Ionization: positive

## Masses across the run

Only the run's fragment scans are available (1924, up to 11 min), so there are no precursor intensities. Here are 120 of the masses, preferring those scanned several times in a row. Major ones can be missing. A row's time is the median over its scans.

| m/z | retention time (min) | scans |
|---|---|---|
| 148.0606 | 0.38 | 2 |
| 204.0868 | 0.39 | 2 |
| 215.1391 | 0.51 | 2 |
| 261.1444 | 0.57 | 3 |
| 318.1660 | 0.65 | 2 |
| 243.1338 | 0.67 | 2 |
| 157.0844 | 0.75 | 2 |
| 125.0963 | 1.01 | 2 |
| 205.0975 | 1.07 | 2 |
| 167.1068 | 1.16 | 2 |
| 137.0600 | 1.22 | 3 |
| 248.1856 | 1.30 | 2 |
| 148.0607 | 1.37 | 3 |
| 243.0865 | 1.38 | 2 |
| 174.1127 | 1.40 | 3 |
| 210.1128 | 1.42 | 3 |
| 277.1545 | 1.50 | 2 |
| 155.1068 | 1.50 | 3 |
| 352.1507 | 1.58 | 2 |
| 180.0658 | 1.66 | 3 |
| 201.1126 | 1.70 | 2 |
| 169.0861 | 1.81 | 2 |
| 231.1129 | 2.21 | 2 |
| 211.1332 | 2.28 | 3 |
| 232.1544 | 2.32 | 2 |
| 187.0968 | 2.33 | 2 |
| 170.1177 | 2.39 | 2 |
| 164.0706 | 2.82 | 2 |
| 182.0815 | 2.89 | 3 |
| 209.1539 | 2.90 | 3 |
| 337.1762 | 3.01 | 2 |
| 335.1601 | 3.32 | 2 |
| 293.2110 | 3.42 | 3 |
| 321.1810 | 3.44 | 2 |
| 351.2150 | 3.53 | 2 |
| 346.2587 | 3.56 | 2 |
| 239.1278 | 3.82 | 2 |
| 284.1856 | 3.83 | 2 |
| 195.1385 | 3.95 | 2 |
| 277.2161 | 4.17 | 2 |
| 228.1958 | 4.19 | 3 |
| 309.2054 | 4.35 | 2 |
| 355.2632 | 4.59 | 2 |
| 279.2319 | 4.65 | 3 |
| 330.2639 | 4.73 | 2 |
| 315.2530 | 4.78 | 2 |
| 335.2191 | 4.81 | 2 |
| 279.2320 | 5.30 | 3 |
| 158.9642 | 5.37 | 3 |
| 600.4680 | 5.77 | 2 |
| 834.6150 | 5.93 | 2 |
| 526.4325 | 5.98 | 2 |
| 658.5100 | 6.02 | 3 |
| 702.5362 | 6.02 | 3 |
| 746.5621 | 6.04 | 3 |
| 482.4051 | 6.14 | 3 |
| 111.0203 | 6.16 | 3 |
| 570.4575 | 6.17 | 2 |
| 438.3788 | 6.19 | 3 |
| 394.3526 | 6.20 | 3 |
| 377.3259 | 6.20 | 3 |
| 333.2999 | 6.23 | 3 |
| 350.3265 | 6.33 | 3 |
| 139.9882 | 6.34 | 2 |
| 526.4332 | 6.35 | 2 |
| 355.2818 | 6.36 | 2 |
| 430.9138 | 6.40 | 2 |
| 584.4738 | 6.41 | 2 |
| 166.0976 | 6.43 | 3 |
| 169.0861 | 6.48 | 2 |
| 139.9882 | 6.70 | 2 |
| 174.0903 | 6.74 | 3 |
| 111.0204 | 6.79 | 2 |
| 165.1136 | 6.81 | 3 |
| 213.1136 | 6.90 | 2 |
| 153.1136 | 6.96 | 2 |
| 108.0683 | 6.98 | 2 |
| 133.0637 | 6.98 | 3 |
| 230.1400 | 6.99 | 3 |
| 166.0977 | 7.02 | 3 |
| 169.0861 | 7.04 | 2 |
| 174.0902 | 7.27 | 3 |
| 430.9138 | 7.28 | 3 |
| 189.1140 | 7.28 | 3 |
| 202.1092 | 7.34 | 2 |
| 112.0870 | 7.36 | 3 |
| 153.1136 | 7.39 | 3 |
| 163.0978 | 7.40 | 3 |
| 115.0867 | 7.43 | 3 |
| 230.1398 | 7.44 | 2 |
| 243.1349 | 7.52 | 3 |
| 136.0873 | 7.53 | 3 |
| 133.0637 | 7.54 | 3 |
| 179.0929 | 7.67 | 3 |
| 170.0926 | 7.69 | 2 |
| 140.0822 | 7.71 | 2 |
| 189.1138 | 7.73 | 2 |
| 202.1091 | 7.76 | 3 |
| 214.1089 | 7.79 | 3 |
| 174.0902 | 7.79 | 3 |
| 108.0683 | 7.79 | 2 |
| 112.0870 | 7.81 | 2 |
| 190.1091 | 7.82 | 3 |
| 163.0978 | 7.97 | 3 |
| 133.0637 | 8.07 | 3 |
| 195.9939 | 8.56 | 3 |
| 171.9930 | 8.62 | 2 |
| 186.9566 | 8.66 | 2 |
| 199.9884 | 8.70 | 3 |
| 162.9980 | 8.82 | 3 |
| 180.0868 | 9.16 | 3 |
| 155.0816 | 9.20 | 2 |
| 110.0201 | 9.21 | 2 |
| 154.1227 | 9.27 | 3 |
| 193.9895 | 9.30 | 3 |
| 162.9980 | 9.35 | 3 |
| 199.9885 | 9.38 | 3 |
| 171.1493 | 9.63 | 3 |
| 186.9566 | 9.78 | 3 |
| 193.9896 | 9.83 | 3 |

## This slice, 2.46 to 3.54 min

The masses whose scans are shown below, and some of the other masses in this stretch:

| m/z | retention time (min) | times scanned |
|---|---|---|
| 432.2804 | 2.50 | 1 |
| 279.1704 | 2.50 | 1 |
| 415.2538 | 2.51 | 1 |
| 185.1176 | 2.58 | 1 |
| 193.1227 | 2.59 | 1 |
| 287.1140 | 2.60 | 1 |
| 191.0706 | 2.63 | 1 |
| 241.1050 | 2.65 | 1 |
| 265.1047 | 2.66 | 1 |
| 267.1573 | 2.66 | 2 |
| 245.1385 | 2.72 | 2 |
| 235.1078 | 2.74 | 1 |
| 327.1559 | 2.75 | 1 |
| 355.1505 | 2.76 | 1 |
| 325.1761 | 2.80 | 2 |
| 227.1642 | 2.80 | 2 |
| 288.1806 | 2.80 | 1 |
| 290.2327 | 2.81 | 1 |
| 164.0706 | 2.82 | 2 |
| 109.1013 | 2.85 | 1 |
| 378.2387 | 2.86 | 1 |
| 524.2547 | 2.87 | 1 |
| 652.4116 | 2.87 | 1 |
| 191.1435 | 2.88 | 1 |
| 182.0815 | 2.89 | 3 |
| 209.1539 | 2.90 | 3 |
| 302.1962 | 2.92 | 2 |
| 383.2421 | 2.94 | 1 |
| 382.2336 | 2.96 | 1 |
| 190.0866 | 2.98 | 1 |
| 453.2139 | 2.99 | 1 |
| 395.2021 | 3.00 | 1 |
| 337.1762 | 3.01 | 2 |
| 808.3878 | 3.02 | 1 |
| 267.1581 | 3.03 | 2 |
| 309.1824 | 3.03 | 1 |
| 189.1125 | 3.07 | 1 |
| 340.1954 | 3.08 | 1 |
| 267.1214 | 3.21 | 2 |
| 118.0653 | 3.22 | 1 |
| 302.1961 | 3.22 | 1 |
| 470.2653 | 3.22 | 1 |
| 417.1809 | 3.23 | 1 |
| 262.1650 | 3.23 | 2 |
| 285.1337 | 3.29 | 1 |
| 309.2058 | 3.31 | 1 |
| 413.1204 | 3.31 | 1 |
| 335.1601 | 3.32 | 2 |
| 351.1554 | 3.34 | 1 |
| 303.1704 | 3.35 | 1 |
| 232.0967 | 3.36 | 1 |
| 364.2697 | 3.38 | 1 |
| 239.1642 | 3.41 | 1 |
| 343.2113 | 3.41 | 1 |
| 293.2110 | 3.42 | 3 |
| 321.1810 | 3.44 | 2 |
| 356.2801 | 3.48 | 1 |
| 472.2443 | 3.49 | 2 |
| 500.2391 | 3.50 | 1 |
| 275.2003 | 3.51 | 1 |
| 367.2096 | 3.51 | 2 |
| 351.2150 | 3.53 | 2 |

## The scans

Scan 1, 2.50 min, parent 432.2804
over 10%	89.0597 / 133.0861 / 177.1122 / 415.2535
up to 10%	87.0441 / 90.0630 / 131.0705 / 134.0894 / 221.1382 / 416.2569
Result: Likely Nonaethylene glycol, OCCOCCOCCOCCOCCOCCOCCOCCOCCO (C18H38O10, [M+NH4]+).
Peak formulas, by exact mass: m/z 87.0441 C4H7O2+; m/z 89.0597 C4H9O2+ (piece *CCOCCO); m/z 133.0861 C6H13O3+ (piece *CCOCCOCCO); m/z 177.1122 C8H17O4+ (piece *CCOCCOCCOCCO); m/z 415.2535 C18H39O10+ loss of NH3
Candidates for C18H38O10 [M+NH4]+, with the chance of each: 88% Nonaethylene glycol, OCCOCCOCCOCCOCCOCCOCCOCCOCCO; 12% other

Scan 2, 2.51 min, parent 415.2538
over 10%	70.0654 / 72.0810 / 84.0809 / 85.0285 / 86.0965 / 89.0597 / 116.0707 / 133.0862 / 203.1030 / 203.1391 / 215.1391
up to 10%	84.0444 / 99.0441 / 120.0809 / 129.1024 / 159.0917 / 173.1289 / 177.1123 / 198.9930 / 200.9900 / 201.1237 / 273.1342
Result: Comes out with scan 1, and together they fit one molecule, C18H38O10, as [M+NH4]+ there and [M+H]+ here. Going by this scan only: Ion formula probably C19H35N4O6+.
Peak formulas, by exact mass: m/z 70.0654 C4H8N+; m/z 72.0810 C4H10N+; m/z 84.0444 C4H6NO+; m/z 84.0809 C5H10N+; m/z 85.0285 C4H5O2+; m/z 86.0965 C5H12N+; m/z 89.0597 C4H9O2+; m/z 99.0441 C5H7O2+; m/z 116.0707 C5H10NO2+; m/z 120.0809 C8H10N+; m/z 129.1024 C6H13N2O+; m/z 133.0862 C6H13O3+; m/z 159.0917 C10H11N2+; m/z 173.1289 C8H17N2O2+; m/z 177.1123 C8H17O4+; m/z 201.1237 C9H17N2O3+; m/z 203.1030 C8H15N2O4+; m/z 203.1391 C9H19N2O3+; m/z 215.1391 C10H19N2O3+; m/z 273.1342 C13H21O6+

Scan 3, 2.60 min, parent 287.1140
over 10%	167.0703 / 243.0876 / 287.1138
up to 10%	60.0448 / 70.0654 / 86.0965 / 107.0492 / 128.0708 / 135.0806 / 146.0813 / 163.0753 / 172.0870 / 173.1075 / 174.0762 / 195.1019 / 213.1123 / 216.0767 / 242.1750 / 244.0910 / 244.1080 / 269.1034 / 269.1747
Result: Tentatively 10-(2-hydroxyethyl)-7,8-dimethylbenzo[g]pteridine-2,4-dione, Cc1cc2nc3c(=O)[nH]c(=O)nc-3n(CCO)c2cc1C (C14H14N4O3, [M+H]+).
Peak formulas, by exact mass: m/z 60.0448 C2H6NO+; m/z 70.0654 C4H8N+; m/z 107.0492 C7H7O+; m/z 128.0708 C6H10NO2+; m/z 135.0806 C9H11O+; m/z 163.0753 C10H11O2+; m/z 167.0703 C9H11O3+; m/z 172.0870 C10H10N3+; m/z 173.1075 C11H13N2+; m/z 216.0767 C11H10N3O2+ loss of C3H5NO; m/z 243.0876 C12H11N4O2+ loss of C2H4O; m/z 244.1080 C13H14N3O2+ loss of HNCO; m/z 269.1034 C14H13N4O2+ loss of H2O; m/z 287.1138 precursor
Candidates for C14H14N4O3 [M+H]+, with the chance of each: 54% 10-(2-hydroxyethyl)-7,8-dimethylbenzo[g]pteridine-2,4-dione, Cc1cc2nc3c(=O)[nH]c(=O)nc-3n(CCO)c2cc1C; 3% Cc1cc2nc3nc(O)n(CCO)c(=O)c3nc2cc1C (in silico); 43% other

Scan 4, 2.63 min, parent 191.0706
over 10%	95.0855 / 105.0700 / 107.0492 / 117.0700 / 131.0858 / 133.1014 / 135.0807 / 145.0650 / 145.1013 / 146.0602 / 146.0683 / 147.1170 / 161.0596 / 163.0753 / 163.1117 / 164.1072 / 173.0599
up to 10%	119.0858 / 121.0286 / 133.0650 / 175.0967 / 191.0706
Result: Ion formula probably C11H11O3+.
Peak formulas, by exact mass: m/z 105.0700 C8H9+ loss of C3H2O3; m/z 107.0492 C7H7O+ loss of C4H4O2; m/z 117.0700 C9H9+ loss of C2H2O3; m/z 119.0858 C9H11+ loss of C2O3; m/z 121.0286 C7H5O2+ loss of C4H6O; m/z 133.0650 C9H9O+ loss of C2H2O2; m/z 135.0807 C9H11O+ loss of C2O2; m/z 145.0650 C10H9O+ loss of CH2O2; m/z 161.0596 C10H9O2+ loss of CH2O; m/z 163.0753 C10H11O2+ loss of CO; m/z 173.0599 C11H9O2+ loss of H2O; m/z 191.0706 precursor

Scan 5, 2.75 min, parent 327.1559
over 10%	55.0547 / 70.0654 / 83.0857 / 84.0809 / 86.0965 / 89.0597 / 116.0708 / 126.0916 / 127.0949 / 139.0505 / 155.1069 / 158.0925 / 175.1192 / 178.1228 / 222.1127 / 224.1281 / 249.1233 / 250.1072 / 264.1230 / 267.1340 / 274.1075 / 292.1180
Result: Ion formula probably C15H23N2O6+.
Peak formulas, by exact mass: m/z 55.0547 C4H7+; m/z 70.0654 C4H8N+; m/z 83.0857 C6H11+; m/z 84.0809 C5H10N+; m/z 86.0965 C5H12N+; m/z 89.0597 C4H9O2+; m/z 116.0708 C5H10NO2+; m/z 126.0916 C7H12NO+; m/z 139.0505 C6H7N2O2+; m/z 155.1069 C9H15O2+; m/z 178.1228 C11H16NO+; m/z 222.1127 C12H16NO3+; m/z 224.1281 C12H18NO3+; m/z 249.1233 C13H17N2O3+ loss of C2H6O3; m/z 250.1072 C13H16NO4+ loss of C2H7NO2; m/z 264.1230 C14H18NO4+ loss of CH5NO2; m/z 267.1340 C13H19N2O4+ loss of C2H4O2; m/z 274.1075 C15H16NO4+ loss of 2 H2O + NH3; m/z 292.1180 C15H18NO5+ loss of H2O + NH3

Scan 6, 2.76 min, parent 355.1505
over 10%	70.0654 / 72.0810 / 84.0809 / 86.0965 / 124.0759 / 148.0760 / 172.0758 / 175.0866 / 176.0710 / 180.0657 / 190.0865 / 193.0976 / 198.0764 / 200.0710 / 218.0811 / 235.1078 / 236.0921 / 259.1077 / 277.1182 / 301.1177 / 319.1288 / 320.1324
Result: Ion C16H23N2O7+, likely [M+H]+ of C16H22N2O7; structure open.
Peak formulas, by exact mass: m/z 70.0654 C4H8N+; m/z 72.0810 C4H10N+; m/z 84.0809 C5H10N+; m/z 86.0965 C5H12N+; m/z 124.0759 C7H10NO+; m/z 148.0760 C9H10NO+; m/z 172.0758 C11H10NO+; m/z 175.0866 C10H11N2O+; m/z 176.0710 C10H10NO2+; m/z 180.0657 C9H10NO3+; m/z 190.0865 C11H12NO2+; m/z 193.0976 C10H13N2O2+; m/z 198.0764 C9H12NO4+; m/z 218.0811 C12H12NO3+; m/z 235.1078 C12H15N2O3+; m/z 236.0921 C12H14NO4+; m/z 259.1077 C14H15N2O3+; m/z 277.1182 C14H17N2O4+ loss of C2H6O3; m/z 301.1177 C16H17N2O4+ loss of 3 H2O; m/z 319.1288 C16H19N2O5+ loss of 2 H2O

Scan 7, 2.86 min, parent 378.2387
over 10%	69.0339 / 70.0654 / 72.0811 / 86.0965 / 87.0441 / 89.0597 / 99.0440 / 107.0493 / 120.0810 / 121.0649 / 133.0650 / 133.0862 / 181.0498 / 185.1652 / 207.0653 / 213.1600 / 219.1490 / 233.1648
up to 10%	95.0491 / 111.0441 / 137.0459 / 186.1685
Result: Candidate ion formulas, none certain: C20H32N3O4+ 0.84. The first would be C20H31N3O4 as [M+H]+. If C20H32N3O4+: assigned product ions: 233.1648 C14H21N2O+, 219.1490 C13H19N2O+, 213.1600 C11H21N2O2+, 207.0653 C11H11O4+, 185.1652 C10H21N2O+, 181.0498 C9H9O4+, 133.0650 C9H9O+, 121.0649 C8H9O+, 120.0810 C8H10N+, 111.0441 C6H7O2+, 107.0493 C7H7O+, 99.0440 C5H7O2+, 95.0491 C6H7O+, 87.0441 C4H7O2+, 86.0965 C5H12N+, 72.0811 C4H10N+, 70.0654 C4H8N+, 69.0339 C4H5O+.

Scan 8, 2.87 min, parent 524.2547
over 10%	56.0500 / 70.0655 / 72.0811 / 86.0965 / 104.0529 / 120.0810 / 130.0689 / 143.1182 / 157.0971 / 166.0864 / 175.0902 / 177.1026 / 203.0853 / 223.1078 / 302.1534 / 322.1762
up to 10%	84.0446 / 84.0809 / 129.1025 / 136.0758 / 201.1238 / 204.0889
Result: Fragments with one fitting formula: 157.0971 C7H13N2O2+, 143.1182 C7H15N2O+, 136.0758 C8H10NO+, 129.1025 C6H13N2O+, 120.0810 C8H10N+, 86.0965 C5H12N+, 84.0809 C5H10N+, 84.0446 C4H6NO+, 72.0811 C4H10N+, 70.0655 C4H8N+, 56.0500 C3H6N+.

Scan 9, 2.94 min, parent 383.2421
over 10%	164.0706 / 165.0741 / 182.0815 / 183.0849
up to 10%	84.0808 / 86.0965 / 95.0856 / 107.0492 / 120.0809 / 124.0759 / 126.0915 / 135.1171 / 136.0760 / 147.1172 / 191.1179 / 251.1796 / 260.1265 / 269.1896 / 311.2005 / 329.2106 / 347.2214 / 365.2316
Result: Fragments with one fitting formula: 124.0759 C7H10NO+, 120.0809 C8H10N+.

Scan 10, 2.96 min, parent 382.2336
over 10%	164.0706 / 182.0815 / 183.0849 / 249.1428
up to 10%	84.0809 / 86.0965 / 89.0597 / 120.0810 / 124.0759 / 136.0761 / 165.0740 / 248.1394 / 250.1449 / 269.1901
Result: Fragments with one fitting formula: 124.0759 C7H10NO+. Candidate ion formulas, none certain: C19H32N3O5+ 0.47.

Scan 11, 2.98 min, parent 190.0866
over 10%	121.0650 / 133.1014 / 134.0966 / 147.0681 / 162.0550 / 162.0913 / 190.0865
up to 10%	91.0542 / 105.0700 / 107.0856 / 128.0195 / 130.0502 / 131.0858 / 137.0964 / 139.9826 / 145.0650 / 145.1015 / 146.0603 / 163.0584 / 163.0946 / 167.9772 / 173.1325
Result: Ion formula probably C11H12NO2+.
Peak formulas, by exact mass: m/z 91.0542 C7H7+ loss of C4H5NO2; m/z 105.0700 C8H9+ loss of C3H3NO2; m/z 107.0856 C8H11+ loss of C3HNO2; m/z 121.0650 C8H9O+ loss of C3H3NO; m/z 131.0858 C10H11+ loss of CHNO2; m/z 134.0966 C9H12N+ loss of C2O2; m/z 145.0650 C10H9O+ loss of CH3NO; m/z 146.0603 C9H8NO+ loss of C2H4O; m/z 147.0681 C9H9NO+•; m/z 162.0550 C9H8NO2+ loss of C2H4; m/z 162.0913 C10H12NO+ loss of CO; m/z 190.0865 precursor

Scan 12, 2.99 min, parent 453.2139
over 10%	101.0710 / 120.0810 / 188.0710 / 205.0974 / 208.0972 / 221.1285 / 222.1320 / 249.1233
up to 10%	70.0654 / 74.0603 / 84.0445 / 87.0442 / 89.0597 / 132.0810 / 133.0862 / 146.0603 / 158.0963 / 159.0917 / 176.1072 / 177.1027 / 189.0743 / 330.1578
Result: [M+H]+ of C24H28N4O5; probably CC(O)C(N)C(=O)NC(Cc1ccccc1)C(=O)NC(Cc1c[nH]c2ccccc12)C(=O)O or a near isomer.
Peak formulas, by exact mass: m/z 74.0603 C3H8NO+; m/z 87.0442 C4H7O2+; m/z 101.0710 C4H9N2O+; m/z 120.0810 C8H10N+; m/z 146.0603 C9H8NO+; m/z 159.0917 C10H11N2+; m/z 176.1072 C11H14NO+; m/z 177.1027 C10H13N2O+; m/z 188.0710 C11H10NO2+; m/z 205.0974 C11H13N2O2+; m/z 208.0972 C11H14NO3+; m/z 221.1285 C12H17N2O2+; m/z 249.1233 C13H17N2O3+

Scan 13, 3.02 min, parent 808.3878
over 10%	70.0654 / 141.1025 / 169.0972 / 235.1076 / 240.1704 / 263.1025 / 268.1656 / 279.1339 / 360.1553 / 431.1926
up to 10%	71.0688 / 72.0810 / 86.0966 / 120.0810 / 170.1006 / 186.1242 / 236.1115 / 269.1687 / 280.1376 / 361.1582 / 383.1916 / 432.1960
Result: Fragments with one fitting formula: 169.0972 C8H13N2O2+, 141.1025 C7H13N2O+, 120.0810 C8H10N+, 72.0810 C4H10N+, 70.0654 C4H8N+.

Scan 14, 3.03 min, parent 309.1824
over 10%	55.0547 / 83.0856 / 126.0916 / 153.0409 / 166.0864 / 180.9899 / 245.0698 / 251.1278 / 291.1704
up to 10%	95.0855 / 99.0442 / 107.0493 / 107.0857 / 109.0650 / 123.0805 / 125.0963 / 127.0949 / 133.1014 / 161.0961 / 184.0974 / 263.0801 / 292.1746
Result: Fragments with one fitting formula: 133.1014 C10H13+, 126.0916 C7H12NO+, 125.0963 C8H13O+, 123.0805 C8H11O+, 109.0650 C7H9O+, 107.0857 C8H11+, 107.0493 C7H7O+, 99.0442 C5H7O2+, 95.0855 C7H11+, 83.0856 C6H11+, 55.0547 C4H7+.

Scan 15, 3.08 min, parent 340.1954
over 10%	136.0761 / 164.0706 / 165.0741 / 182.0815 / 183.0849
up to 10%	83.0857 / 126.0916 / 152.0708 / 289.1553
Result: Fragments with one fitting formula: 136.0761 C8H10NO+. Candidate ion formulas, none certain: C14H30NO8+ 0.12.

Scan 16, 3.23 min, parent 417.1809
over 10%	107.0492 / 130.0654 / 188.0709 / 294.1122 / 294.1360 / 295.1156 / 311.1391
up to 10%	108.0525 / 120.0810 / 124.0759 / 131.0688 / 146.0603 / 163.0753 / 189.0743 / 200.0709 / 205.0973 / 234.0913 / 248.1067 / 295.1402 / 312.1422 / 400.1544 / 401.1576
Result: Ion formula probably C25H25N2O4+.
Peak formulas, by exact mass: m/z 107.0492 C7H7O+; m/z 130.0654 C9H8N+; m/z 146.0603 C9H8NO+; m/z 188.0709 C11H10NO2+; m/z 234.0913 C16H12NO+; m/z 294.1122 C18H16NO3+; m/z 294.1360 C18H18N2O2+•; m/z 311.1391 C18H19N2O3+; m/z 400.1544 C25H22NO4+ loss of NH3

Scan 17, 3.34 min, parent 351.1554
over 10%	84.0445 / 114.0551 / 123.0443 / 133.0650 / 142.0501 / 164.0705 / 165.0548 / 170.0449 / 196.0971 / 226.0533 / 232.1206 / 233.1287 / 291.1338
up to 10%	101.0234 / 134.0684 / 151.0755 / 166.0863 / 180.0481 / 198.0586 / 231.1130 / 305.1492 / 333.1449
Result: Ion formula probably C17H23N2O6+.
Peak formulas, by exact mass: m/z 84.0445 C4H6NO+; m/z 101.0234 C4H5O3+; m/z 114.0551 C5H8NO2+; m/z 123.0443 C7H7O2+; m/z 133.0650 C9H9O+; m/z 142.0501 C6H8NO3+; m/z 151.0755 C9H11O2+; m/z 164.0705 C9H10NO2+; m/z 165.0548 C9H9O3+; m/z 166.0863 C9H12NO2+; m/z 170.0449 C7H8NO4+; m/z 196.0971 C10H14NO3+; m/z 231.1130 C13H15N2O2+; m/z 232.1206 C13H16N2O2+•; m/z 233.1287 C13H17N2O2+; m/z 291.1338 C15H19N2O4+ loss of C2H4O2; m/z 305.1492 C16H21N2O4+ loss of CH2O2; m/z 333.1449 C17H21N2O5+ loss of H2O

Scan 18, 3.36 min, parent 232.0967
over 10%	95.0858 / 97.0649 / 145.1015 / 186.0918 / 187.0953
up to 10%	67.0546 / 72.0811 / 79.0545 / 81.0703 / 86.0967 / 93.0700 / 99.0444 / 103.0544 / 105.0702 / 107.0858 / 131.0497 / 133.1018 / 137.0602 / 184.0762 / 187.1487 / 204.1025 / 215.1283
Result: Ion formula probably C13H14NO3+. This spectrum alone may not be enough to confirm it.
Peak formulas, by exact mass: m/z 67.0546 C5H7+; m/z 79.0545 C6H7+; m/z 81.0703 C6H9+; m/z 93.0700 C7H9+; m/z 95.0858 C7H11+; m/z 97.0649 C6H9O+; m/z 99.0444 C5H7O2+; m/z 103.0544 C8H7+; m/z 105.0702 C8H9+; m/z 107.0858 C8H11+; m/z 131.0497 C9H7O+; m/z 133.1018 C10H13+ loss of C3HNO3; m/z 137.0602 C8H9O2+ loss of C5H5NO; m/z 145.1015 C11H13+ loss of C2HNO3; m/z 184.0762 C12H10NO+ loss of CH4O2; m/z 186.0918 C12H12NO+ loss of CH2O2; m/z 204.1025 C12H14NO2+ loss of CO

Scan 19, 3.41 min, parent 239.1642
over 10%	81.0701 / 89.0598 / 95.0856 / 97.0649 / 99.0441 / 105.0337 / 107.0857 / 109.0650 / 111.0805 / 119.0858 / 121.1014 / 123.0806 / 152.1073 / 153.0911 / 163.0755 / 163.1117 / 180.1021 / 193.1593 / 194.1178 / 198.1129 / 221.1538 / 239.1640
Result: Ion C14H23O3+, likely [M+H]+ of C14H22O3; structure open.
Peak formulas, by exact mass: m/z 81.0701 C6H9+; m/z 95.0856 C7H11+; m/z 97.0649 C6H9O+; m/z 99.0441 C5H7O2+; m/z 105.0337 C7H5O+; m/z 107.0857 C8H11+; m/z 109.0650 C7H9O+; m/z 111.0805 C7H11O+; m/z 119.0858 C9H11+; m/z 121.1014 C9H13+; m/z 123.0806 C8H11O+; m/z 153.0911 C9H13O2+ loss of C5H10O; m/z 163.1117 C11H15O+ loss of C3H8O2; m/z 193.1593 C13H21O+ loss of CH2O2; m/z 221.1538 C14H21O2+ loss of H2O; m/z 239.1640 precursor

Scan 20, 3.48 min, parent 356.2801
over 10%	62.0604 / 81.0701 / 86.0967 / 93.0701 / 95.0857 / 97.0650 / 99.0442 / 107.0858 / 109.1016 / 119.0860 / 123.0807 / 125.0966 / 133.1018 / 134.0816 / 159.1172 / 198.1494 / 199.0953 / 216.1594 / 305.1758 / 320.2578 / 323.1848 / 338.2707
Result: A weak lead: NAE 18:2;O2, C20H37NO4, [M+H]+.
Peak formulas, by exact mass: m/z 62.0604 C2H8NO+; m/z 81.0701 C6H9+; m/z 86.0967 C5H12N+; m/z 93.0701 C7H9+; m/z 95.0857 C7H11+; m/z 97.0650 C6H9O+; m/z 99.0442 C5H7O2+; m/z 107.0858 C8H11+; m/z 109.1016 C8H13+; m/z 119.0860 C9H11+; m/z 123.0807 C8H11O+; m/z 125.0966 C8H13O+; m/z 133.1018 C10H13+; m/z 134.0816 C5H12NO3+; m/z 159.1172 C12H15+; m/z 198.1494 C11H20NO2+; m/z 216.1594 C11H22NO3+; m/z 320.2578 C20H34NO2+ loss of 2 H2O

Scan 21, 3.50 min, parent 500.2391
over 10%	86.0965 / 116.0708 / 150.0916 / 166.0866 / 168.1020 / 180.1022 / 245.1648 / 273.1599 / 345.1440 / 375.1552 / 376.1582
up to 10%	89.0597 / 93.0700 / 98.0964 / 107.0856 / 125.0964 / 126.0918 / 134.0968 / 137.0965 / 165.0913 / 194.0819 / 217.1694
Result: Fragments with one fitting formula: 166.0866 C9H12NO2+, 165.0913 C10H13O2+, 150.0916 C9H12NO+, 137.0965 C9H13O+, 134.0968 C9H12N+, 126.0918 C7H12NO+, 125.0964 C8H13O+, 116.0708 C5H10NO2+, 107.0856 C8H11+, 98.0964 C6H12N+, 93.0700 C7H9+, 89.0597 C4H9O2+, 86.0965 C5H12N+. Candidate ion formulas, none certain: C26H34N3O7+ 0.47.

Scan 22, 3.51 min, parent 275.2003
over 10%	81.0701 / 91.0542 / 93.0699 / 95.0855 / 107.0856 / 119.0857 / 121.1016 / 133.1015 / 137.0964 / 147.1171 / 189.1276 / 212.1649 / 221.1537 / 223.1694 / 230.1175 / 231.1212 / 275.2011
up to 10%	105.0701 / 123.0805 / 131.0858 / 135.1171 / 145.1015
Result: Ion formula C18H27O2+; adduct and structure open.
Peak formulas, by exact mass: m/z 81.0701 C6H9+; m/z 91.0542 C7H7+; m/z 93.0699 C7H9+; m/z 95.0855 C7H11+; m/z 105.0701 C8H9+; m/z 107.0856 C8H11+; m/z 119.0857 C9H11+; m/z 121.1016 C9H13+; m/z 123.0805 C8H11O+; m/z 131.0858 C10H11+; m/z 133.1015 C10H13+; m/z 135.1171 C10H15+; m/z 137.0964 C9H13O+; m/z 145.1015 C11H13+; m/z 147.1171 C11H15+; m/z 189.1276 C13H17O+ loss of C5H10O; m/z 221.1537 C14H21O2+ loss of C4H6; m/z 223.1694 C14H23O2+ loss of C4H4; m/z 275.2011 precursor

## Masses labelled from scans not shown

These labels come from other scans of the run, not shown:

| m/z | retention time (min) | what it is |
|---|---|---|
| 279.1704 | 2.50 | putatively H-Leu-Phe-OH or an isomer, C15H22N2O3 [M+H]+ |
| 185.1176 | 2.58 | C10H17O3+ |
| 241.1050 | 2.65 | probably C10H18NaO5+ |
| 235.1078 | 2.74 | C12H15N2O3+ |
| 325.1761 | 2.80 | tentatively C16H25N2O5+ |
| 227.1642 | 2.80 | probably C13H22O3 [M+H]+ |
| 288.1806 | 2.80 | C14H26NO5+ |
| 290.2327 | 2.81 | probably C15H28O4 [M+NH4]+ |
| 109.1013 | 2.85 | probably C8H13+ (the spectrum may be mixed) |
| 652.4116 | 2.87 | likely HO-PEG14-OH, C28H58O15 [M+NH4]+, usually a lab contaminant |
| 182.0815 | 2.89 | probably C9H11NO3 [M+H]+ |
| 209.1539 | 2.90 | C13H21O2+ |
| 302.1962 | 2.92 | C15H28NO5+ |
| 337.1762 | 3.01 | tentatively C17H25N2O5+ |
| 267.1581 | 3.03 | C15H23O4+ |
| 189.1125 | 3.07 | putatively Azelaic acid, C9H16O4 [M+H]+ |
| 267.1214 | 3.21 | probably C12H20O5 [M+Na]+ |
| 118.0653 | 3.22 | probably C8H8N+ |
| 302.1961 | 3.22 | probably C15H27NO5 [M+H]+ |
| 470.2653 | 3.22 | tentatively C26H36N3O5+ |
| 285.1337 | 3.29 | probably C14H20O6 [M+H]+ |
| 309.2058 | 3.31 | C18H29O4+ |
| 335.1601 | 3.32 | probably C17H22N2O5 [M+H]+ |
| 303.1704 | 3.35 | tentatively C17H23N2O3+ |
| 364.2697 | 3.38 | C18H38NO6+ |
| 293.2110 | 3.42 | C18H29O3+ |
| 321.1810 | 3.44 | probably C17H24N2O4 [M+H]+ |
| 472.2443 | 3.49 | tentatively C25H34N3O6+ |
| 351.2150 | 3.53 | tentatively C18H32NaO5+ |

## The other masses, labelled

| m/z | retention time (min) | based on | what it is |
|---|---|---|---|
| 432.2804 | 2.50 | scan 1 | likely Nonaethylene glycol, C18H38O10 [M+NH4]+, usually a lab contaminant |
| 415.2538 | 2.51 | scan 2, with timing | tentatively C19H35N4O6+, though it may just be [M+H]+ of the molecule that gives 432.2804 (likely Nonaethylene glycol), usually a lab contaminant |
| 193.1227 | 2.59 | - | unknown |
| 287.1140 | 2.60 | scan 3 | tentatively 10-(2-hydroxyethyl)-7,8-dimethylbenzo[g]pteridine-2,4-dione, C14H14N4O3 [M+H]+ |
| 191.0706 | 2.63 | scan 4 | tentatively C11H11O3+ |
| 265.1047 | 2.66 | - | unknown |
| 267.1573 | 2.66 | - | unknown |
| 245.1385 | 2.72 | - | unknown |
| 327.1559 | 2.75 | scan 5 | tentatively C15H23N2O6+ |
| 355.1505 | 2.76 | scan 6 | probably C16H22N2O7 [M+H]+ |
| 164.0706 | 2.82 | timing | probably [M+H-H2O]+ of the molecule that gives 182.0815 (C9H11NO3) |
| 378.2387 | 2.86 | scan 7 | unknown |
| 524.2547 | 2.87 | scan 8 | unknown |
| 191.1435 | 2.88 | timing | probably [M+H-2H2O]+ of the molecule that gives 227.1642 (C13H22O3) |
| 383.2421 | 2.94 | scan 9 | unknown |
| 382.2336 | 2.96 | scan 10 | unknown |
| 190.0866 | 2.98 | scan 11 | tentatively C11H12NO2+ |
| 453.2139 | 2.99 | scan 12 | likely CC(O)C(N)C(=O)NC(Cc1ccccc1)C(=O)NC(Cc1c[nH]c2ccccc12)C(=O)O or an isomer, C24H28N4O5 [M+H]+ |
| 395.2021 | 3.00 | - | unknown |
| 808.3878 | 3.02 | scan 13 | unknown |
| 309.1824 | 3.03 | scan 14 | unknown |
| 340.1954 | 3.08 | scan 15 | unknown |
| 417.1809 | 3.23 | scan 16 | tentatively C25H25N2O4+ |
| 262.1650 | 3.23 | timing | probably [M+NH4]+ of the molecule that gives 267.1214 (C12H20O5) |
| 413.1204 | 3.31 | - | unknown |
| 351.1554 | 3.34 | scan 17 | tentatively C17H23N2O6+ |
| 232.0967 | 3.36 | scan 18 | tentatively C13H14NO3+ |
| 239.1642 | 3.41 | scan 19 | probably C14H22O3 [M+H]+ |
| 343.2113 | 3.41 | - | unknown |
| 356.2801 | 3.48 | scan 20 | tentatively NAE 18:2;O2, C20H37NO4 [M+H]+ |
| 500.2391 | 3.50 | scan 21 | unknown |
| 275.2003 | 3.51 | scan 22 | C18H27O2+ |
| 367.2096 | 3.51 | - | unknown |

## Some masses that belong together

- At 2.80 min, 2 masses probably come from one molecule, C13H22O3: 227.1642 [M+H]+ and 191.1435 [M+H-2H2O]+.
- At 2.89 min, 2 masses probably come from one molecule, C9H11NO3: 182.0815 [M+H]+ and 164.0706 [M+H-H2O]+.
- At 3.21 min, 2 masses probably come from one molecule, C12H20O5: 267.1214 [M+Na]+ and 262.1650 [M+NH4]+.